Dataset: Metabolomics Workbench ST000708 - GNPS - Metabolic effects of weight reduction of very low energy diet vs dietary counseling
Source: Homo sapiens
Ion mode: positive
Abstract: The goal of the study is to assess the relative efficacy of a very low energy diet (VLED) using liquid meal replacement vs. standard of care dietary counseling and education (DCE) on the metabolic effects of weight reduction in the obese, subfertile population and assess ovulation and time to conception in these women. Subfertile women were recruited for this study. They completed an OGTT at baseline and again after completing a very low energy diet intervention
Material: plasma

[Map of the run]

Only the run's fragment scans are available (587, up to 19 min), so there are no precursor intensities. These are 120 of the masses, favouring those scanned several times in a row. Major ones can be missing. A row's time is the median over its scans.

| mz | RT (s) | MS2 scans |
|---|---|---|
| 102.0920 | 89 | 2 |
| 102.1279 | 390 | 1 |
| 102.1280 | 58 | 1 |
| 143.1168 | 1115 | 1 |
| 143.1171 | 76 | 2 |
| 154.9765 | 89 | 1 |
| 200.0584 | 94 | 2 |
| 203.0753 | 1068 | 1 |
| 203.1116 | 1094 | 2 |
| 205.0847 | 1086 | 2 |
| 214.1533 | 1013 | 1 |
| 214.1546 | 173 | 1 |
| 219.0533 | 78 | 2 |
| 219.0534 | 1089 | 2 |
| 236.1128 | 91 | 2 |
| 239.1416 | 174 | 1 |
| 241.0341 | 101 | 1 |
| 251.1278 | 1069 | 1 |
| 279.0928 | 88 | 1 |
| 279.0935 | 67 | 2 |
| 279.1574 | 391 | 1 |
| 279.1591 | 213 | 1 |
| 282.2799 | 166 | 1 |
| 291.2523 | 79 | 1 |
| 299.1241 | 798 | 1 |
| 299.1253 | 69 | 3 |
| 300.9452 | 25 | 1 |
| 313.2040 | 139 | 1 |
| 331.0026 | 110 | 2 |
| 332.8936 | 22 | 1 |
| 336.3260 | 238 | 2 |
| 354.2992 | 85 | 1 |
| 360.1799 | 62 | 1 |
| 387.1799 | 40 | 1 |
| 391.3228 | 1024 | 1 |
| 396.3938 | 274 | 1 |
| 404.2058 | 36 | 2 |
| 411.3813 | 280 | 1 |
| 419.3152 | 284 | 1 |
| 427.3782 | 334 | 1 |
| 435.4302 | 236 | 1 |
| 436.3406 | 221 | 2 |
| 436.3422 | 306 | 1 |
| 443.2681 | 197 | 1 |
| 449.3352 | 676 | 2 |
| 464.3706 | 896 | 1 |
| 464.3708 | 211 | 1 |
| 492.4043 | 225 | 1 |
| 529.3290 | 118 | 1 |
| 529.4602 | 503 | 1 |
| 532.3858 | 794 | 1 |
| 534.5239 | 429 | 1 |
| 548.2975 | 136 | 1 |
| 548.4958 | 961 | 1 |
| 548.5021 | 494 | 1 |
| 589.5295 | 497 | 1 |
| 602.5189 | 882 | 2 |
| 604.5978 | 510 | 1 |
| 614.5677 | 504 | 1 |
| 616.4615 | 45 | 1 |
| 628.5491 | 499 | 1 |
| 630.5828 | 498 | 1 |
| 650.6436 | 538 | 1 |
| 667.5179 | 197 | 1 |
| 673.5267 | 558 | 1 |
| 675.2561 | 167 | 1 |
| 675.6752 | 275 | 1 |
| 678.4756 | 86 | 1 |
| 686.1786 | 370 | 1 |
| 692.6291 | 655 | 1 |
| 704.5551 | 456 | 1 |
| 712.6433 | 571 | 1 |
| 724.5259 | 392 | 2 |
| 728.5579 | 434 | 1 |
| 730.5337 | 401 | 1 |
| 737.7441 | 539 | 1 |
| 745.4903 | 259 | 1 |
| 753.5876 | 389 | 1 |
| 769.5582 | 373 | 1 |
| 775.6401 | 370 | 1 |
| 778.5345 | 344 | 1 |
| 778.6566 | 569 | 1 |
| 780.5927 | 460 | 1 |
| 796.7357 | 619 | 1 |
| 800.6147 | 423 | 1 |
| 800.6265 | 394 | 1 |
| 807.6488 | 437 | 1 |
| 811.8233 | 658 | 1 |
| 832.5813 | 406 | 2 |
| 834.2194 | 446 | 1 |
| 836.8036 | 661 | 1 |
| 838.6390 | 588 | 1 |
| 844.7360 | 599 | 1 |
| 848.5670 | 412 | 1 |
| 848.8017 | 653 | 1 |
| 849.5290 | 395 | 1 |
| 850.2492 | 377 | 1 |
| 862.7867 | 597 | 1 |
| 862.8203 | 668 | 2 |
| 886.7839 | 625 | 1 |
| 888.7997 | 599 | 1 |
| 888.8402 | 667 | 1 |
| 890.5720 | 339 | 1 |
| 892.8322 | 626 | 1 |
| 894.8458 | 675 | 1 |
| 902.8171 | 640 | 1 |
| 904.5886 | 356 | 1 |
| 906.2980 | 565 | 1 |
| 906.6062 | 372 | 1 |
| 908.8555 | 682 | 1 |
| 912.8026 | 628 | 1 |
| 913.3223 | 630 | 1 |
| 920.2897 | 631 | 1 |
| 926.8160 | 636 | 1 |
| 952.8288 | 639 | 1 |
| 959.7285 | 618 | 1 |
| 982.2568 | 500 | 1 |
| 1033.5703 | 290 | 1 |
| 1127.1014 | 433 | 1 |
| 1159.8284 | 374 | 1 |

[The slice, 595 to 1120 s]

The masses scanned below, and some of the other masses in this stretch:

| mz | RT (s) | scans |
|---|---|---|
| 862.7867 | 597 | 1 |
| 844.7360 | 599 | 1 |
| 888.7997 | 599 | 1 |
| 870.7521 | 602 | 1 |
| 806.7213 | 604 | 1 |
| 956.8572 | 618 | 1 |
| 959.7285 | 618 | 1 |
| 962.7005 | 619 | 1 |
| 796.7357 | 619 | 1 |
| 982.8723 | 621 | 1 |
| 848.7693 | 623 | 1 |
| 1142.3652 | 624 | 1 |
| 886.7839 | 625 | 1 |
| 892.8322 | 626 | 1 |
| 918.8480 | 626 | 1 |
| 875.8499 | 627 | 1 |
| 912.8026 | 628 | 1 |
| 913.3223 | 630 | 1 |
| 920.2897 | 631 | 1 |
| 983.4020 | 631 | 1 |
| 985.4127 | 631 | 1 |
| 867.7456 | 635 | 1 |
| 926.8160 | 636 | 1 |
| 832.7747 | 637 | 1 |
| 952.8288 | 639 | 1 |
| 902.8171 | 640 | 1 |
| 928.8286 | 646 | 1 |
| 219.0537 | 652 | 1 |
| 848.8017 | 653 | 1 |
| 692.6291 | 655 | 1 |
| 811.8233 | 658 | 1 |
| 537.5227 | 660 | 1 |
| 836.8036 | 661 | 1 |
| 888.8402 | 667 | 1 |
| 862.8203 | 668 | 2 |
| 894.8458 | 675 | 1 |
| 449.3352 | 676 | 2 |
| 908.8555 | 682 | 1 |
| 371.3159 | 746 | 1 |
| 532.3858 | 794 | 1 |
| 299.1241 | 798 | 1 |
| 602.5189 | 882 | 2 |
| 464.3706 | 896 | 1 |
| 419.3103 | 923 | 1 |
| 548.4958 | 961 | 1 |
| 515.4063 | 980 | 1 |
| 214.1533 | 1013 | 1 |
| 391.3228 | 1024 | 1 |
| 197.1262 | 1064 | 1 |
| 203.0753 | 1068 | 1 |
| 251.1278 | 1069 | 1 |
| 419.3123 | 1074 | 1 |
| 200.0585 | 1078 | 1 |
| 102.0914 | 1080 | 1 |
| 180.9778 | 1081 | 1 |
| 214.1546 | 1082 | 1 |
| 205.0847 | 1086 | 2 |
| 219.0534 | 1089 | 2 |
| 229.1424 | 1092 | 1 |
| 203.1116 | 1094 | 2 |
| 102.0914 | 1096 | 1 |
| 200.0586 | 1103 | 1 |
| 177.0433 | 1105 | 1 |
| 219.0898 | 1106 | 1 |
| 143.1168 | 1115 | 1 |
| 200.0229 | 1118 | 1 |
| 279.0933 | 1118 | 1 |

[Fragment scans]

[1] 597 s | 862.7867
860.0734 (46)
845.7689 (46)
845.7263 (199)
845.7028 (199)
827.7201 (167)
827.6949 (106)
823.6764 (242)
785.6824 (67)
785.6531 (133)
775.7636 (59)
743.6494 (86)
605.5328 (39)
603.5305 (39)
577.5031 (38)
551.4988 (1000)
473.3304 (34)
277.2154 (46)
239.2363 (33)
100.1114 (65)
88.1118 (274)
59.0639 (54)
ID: Ion formula probably C54H104NO6+.

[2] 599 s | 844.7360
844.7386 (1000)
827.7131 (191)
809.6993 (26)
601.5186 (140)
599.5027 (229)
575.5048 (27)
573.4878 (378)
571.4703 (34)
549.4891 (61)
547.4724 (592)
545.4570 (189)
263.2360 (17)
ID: triacylglycerol; TG 50:4; C53H94O6; [M+NH4]+. Sum composition; the individual chains are not resolved.
Peak assignments: 545.4570 C35H61O4+; 547.4724 C35H63O4+; 549.4891 C35H65O4+; 571.4703 C37H63O4+; 573.4878 C37H65O4+; 575.5048 C37H67O4+; 599.5027 C39H67O4+; 601.5186 C39H69O4+; 809.6993 C53H93O5+; 827.7131 C53H95O6+; 844.7386 C53H98NO6+ (precursor)

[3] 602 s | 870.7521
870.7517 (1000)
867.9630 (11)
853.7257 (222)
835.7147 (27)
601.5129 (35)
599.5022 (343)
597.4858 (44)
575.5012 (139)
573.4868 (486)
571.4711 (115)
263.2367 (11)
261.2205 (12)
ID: Lipid: TG 52:5 (C55H96O6, [M+NH4]+).
Peak assignments: 571.4711 C37H63O4+; 573.4868 C37H65O4+; 575.5012 C37H67O4+; 597.4858 C39H65O4+; 599.5022 C39H67O4+; 835.7147 C55H95O5+; 853.7257 C55H97O6+; 870.7517 C55H100NO6+ (precursor)

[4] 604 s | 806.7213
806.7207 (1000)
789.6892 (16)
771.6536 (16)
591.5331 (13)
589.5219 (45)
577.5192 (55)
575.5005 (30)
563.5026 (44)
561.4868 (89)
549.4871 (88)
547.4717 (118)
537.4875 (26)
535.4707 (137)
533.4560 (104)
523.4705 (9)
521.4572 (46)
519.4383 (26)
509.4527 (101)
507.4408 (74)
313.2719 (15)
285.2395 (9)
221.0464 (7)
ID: triacylglycerol; TG 47:2; C50H92O6; [M+NH4]+. Sum composition; the individual chains are not resolved.
Peak assignments: 313.2719 C19H37O3+; 507.4408 C32H59O4+; 519.4383 C33H59O4+; 521.4572 C33H61O4+; 523.4705 C33H63O4+; 533.4560 C34H61O4+; 535.4707 C34H63O4+; 537.4875 C34H65O4+; 547.4717 C35H63O4+; 549.4871 C35H65O4+; 561.4868 C36H65O4+; 563.5026 C36H67O4+; 575.5005 C37H67O4+; 577.5192 C37H69O4+; 589.5219 C38H69O4+; 591.5331 C38H71O4+; 806.7207 C50H96NO6+ (precursor)

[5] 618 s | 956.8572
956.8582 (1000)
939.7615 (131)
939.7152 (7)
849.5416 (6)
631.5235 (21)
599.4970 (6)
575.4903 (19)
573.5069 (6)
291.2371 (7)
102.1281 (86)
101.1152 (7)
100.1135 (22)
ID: Ion formula probably C61H114NO6+. A better scan would help confirm this.

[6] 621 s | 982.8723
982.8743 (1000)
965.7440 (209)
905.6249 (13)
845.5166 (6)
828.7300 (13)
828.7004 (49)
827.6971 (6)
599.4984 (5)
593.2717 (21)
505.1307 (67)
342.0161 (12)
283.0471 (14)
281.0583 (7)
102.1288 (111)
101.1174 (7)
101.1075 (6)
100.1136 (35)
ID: Ion formula probably C63H116NO6+. A better scan would help confirm this.

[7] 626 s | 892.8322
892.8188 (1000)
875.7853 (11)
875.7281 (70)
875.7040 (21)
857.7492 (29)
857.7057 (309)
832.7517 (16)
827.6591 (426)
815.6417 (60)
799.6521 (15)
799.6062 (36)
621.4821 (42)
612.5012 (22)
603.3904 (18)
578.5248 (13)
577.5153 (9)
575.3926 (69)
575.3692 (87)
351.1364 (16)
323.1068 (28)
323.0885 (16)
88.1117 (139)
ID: Ion formula probably C56H110NO6+. A better scan would help confirm this.

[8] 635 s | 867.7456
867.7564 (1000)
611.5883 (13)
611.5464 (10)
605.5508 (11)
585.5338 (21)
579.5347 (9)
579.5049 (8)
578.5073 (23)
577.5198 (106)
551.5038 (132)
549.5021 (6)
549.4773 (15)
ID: Ion formula probably C56H99O6+. A better scan would help confirm this.
Peak assignments: 549.5021 C39H65O+; 551.5038 C35H67O4+; 577.5198 C37H69O4+; 578.5073 C40H66O2+•; 579.5347 C37H71O4+; 605.5508 C39H73O4+

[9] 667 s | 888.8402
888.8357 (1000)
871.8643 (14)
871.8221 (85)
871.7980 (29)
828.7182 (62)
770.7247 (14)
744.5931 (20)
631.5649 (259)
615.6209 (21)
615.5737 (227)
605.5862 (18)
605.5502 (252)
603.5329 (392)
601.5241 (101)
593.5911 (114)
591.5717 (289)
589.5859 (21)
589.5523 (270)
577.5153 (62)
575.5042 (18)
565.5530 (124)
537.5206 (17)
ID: C57H110NO5+; most likely C57H106O5 as [M+NH4]+. No structure assigned. Class: Glycerolipids.
Peak assignments: 537.5206 C35H69O3+; 565.5530 C37H73O3+; 575.5042 C37H67O4+; 577.5153 C37H69O4+; 589.5523 C39H73O3+; 591.5717 C39H75O3+; 593.5911 C39H77O3+; 603.5329 C39H71O4+; 605.5502 C39H73O4+; 605.5862 C40H77O3+; 615.5737 C41H75O3+; 631.5649 C41H75O4+; 888.8357 C57H110NO5+ (precursor)

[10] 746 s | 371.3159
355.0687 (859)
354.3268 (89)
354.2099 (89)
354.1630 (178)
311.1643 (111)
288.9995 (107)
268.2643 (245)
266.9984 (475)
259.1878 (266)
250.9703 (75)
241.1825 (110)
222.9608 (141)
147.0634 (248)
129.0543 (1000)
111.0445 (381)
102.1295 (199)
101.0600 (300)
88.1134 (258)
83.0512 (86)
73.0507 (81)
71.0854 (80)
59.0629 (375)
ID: Small ions: 111.0445 C6H7O2+, 71.0854 C5H11+.

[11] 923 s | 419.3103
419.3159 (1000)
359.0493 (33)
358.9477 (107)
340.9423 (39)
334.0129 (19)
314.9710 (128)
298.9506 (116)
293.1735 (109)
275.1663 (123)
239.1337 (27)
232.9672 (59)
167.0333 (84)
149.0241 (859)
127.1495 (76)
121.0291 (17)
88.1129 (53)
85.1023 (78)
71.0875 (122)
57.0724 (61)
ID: Small ions: 88.1129 C5H14N+, 85.1023 C6H13+.

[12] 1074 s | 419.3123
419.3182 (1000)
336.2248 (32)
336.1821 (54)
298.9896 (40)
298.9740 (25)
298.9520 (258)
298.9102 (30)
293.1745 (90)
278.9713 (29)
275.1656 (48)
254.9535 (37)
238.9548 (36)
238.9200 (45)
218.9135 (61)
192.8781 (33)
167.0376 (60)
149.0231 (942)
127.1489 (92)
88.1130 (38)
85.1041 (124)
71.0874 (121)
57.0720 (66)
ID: [M+H]+ of C26H42O4; a weak lead is Diisononyl phthalate, CC(C)CCCCCCOC(=O)c1ccccc1C(=O)OCCCCCCC(C)C or something close to it. Class: Benzene and substituted derivatives. A better scan would help confirm this.
Peak assignments: 127.1489 C9H19+; 149.0231 C8H5O3+; 275.1656 C17H23O3+; 293.1745 C17H25O4+; 419.3182 C26H43O4+ (precursor)

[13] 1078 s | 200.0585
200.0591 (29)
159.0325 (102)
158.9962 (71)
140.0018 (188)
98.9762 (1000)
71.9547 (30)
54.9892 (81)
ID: Probably not a sample metabolite as such: calcium adduct ion, CaC7H14NO3+.

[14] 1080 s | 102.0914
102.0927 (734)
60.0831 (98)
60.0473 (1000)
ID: Ion formula probably C5H12NO+.

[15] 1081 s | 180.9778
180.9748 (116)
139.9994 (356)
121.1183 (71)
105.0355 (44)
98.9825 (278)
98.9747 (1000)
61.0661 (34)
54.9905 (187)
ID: Reads as inorganic or metal-containing ion.

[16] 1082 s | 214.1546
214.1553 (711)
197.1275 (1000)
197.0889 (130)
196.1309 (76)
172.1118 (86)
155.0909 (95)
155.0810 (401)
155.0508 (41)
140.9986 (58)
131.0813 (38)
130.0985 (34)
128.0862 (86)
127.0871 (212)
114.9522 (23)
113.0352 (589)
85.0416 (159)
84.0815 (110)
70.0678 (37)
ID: Ion formula probably C10H20N3O2+.
Peak assignments: 84.0815 C5H10N+; 113.0352 C4H5N2O2+; 127.0871 C6H11N2O+; 155.0810 C7H11N2O2+; 197.1275 C10H17N2O2+; 214.1553 C10H20N3O2+ (precursor)

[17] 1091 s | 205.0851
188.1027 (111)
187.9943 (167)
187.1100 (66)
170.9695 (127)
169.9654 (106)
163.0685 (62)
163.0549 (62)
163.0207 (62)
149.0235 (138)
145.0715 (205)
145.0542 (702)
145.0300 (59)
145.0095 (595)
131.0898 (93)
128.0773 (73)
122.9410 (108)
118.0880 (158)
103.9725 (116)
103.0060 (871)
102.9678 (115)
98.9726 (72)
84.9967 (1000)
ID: Probably not a sample metabolite as such: calcium adduct ion, CaC6H17N2O3+.

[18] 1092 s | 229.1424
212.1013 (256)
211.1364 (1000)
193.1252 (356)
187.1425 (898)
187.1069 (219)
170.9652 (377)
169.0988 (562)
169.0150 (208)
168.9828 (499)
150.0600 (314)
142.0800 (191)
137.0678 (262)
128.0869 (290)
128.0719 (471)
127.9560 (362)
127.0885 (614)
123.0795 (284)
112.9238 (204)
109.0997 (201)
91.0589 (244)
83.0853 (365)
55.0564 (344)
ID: Mass differences fit C6H10O4 to 83.0853. Small ions: 83.0853 C6H11+.

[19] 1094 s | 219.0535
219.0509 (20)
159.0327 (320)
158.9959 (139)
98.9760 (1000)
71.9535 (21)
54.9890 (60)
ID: Reads as metal adduct ion.

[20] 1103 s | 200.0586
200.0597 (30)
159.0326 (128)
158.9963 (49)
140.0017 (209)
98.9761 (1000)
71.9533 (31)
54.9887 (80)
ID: Probably not a sample metabolite as such: calcium adduct ion, CaC7H14NO3+.

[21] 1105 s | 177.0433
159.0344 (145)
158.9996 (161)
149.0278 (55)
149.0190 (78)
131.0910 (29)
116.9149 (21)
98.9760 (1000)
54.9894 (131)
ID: Reads as metal adduct ion.

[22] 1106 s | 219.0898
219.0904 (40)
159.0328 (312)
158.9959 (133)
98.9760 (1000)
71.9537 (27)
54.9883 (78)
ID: Reads as metal adduct ion.

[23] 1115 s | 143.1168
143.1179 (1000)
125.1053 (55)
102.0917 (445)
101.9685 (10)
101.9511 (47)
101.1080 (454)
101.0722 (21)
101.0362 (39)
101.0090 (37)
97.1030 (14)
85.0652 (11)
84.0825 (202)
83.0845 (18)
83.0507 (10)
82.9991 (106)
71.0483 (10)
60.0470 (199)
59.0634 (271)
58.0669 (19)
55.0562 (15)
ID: Ion formula probably C7H15N2O+. This spectrum alone may not be enough to confirm it.
Peak assignments: 101.1080 C5H13N2+; 102.0917 C5H12NO+; 143.1179 C7H15N2O+ (precursor)

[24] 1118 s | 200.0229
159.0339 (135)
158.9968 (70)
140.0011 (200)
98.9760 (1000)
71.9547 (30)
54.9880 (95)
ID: Probably not a sample metabolite as such: calcium adduct ion, CaC6H10NO4+.

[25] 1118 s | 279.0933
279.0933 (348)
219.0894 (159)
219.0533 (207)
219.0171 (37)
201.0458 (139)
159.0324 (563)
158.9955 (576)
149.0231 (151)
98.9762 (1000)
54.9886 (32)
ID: Reads as metal adduct ion.

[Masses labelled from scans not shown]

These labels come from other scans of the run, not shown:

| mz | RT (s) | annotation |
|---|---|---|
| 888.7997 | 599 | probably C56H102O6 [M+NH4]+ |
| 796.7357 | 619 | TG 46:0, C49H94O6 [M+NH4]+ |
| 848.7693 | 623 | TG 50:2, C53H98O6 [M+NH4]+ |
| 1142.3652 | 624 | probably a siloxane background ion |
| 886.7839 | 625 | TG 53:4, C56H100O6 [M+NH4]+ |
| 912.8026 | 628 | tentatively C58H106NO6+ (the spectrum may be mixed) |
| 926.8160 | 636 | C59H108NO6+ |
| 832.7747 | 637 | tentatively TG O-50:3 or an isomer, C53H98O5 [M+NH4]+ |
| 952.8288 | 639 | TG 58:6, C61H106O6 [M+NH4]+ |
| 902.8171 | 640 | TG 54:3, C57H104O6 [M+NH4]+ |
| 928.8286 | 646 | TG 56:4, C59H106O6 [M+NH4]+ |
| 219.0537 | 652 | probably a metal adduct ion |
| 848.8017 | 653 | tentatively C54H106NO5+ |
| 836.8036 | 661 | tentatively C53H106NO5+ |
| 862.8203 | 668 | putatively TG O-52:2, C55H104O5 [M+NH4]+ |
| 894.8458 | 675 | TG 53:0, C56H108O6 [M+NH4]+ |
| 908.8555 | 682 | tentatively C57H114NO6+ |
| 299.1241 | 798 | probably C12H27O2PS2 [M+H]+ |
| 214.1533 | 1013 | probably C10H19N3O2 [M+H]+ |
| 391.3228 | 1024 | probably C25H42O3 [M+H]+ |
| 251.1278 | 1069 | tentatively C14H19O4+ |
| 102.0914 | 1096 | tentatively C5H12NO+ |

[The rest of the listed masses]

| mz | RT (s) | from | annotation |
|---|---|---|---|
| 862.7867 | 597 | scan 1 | tentatively C54H104NO6+ |
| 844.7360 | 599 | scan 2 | TG 50:4, C53H94O6 [M+NH4]+ |
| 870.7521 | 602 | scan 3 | TG 52:5, C55H96O6 [M+NH4]+ |
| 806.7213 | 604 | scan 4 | TG 47:2, C50H92O6 [M+NH4]+ |
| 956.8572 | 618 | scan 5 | tentatively C61H114NO6+ |
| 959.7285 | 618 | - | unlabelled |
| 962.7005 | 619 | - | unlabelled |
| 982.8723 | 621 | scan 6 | tentatively C63H116NO6+ |
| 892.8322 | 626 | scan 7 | tentatively C56H110NO6+ |
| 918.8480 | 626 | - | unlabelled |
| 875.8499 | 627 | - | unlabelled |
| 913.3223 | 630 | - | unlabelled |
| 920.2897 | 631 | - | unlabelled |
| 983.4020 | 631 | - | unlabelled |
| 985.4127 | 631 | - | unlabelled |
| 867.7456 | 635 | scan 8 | tentatively C56H99O6+ |
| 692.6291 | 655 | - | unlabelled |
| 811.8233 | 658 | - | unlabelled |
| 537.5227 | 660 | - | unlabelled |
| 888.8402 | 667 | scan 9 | probably C57H106O5 [M+NH4]+ |
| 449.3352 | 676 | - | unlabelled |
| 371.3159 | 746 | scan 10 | unlabelled |
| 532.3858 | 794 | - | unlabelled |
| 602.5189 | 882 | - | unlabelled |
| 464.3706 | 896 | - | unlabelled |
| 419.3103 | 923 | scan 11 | unlabelled |
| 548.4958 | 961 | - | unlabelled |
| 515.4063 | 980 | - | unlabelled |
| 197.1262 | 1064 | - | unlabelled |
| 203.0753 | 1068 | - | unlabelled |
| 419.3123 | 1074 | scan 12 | tentatively Diisononyl phthalate or an isomer, C26H42O4 [M+H]+, usually a lab contaminant |
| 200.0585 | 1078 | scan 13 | probably a calcium adduct ion |
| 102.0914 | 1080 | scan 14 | tentatively C5H12NO+ |
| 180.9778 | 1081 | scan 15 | probably an inorganic or metal-containing ion |
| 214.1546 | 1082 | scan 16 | tentatively C10H20N3O2+ |
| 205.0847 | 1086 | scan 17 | probably a calcium adduct ion |
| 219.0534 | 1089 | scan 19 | probably a metal adduct ion |
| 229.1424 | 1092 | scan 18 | unlabelled |
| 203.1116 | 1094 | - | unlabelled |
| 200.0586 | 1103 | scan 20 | probably a calcium adduct ion |
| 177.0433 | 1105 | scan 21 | probably a metal adduct ion |
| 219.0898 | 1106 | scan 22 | probably a metal adduct ion |
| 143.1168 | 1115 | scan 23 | tentatively C7H15N2O+ |
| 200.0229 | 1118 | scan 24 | probably a calcium adduct ion |
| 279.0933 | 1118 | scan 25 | probably a metal adduct ion |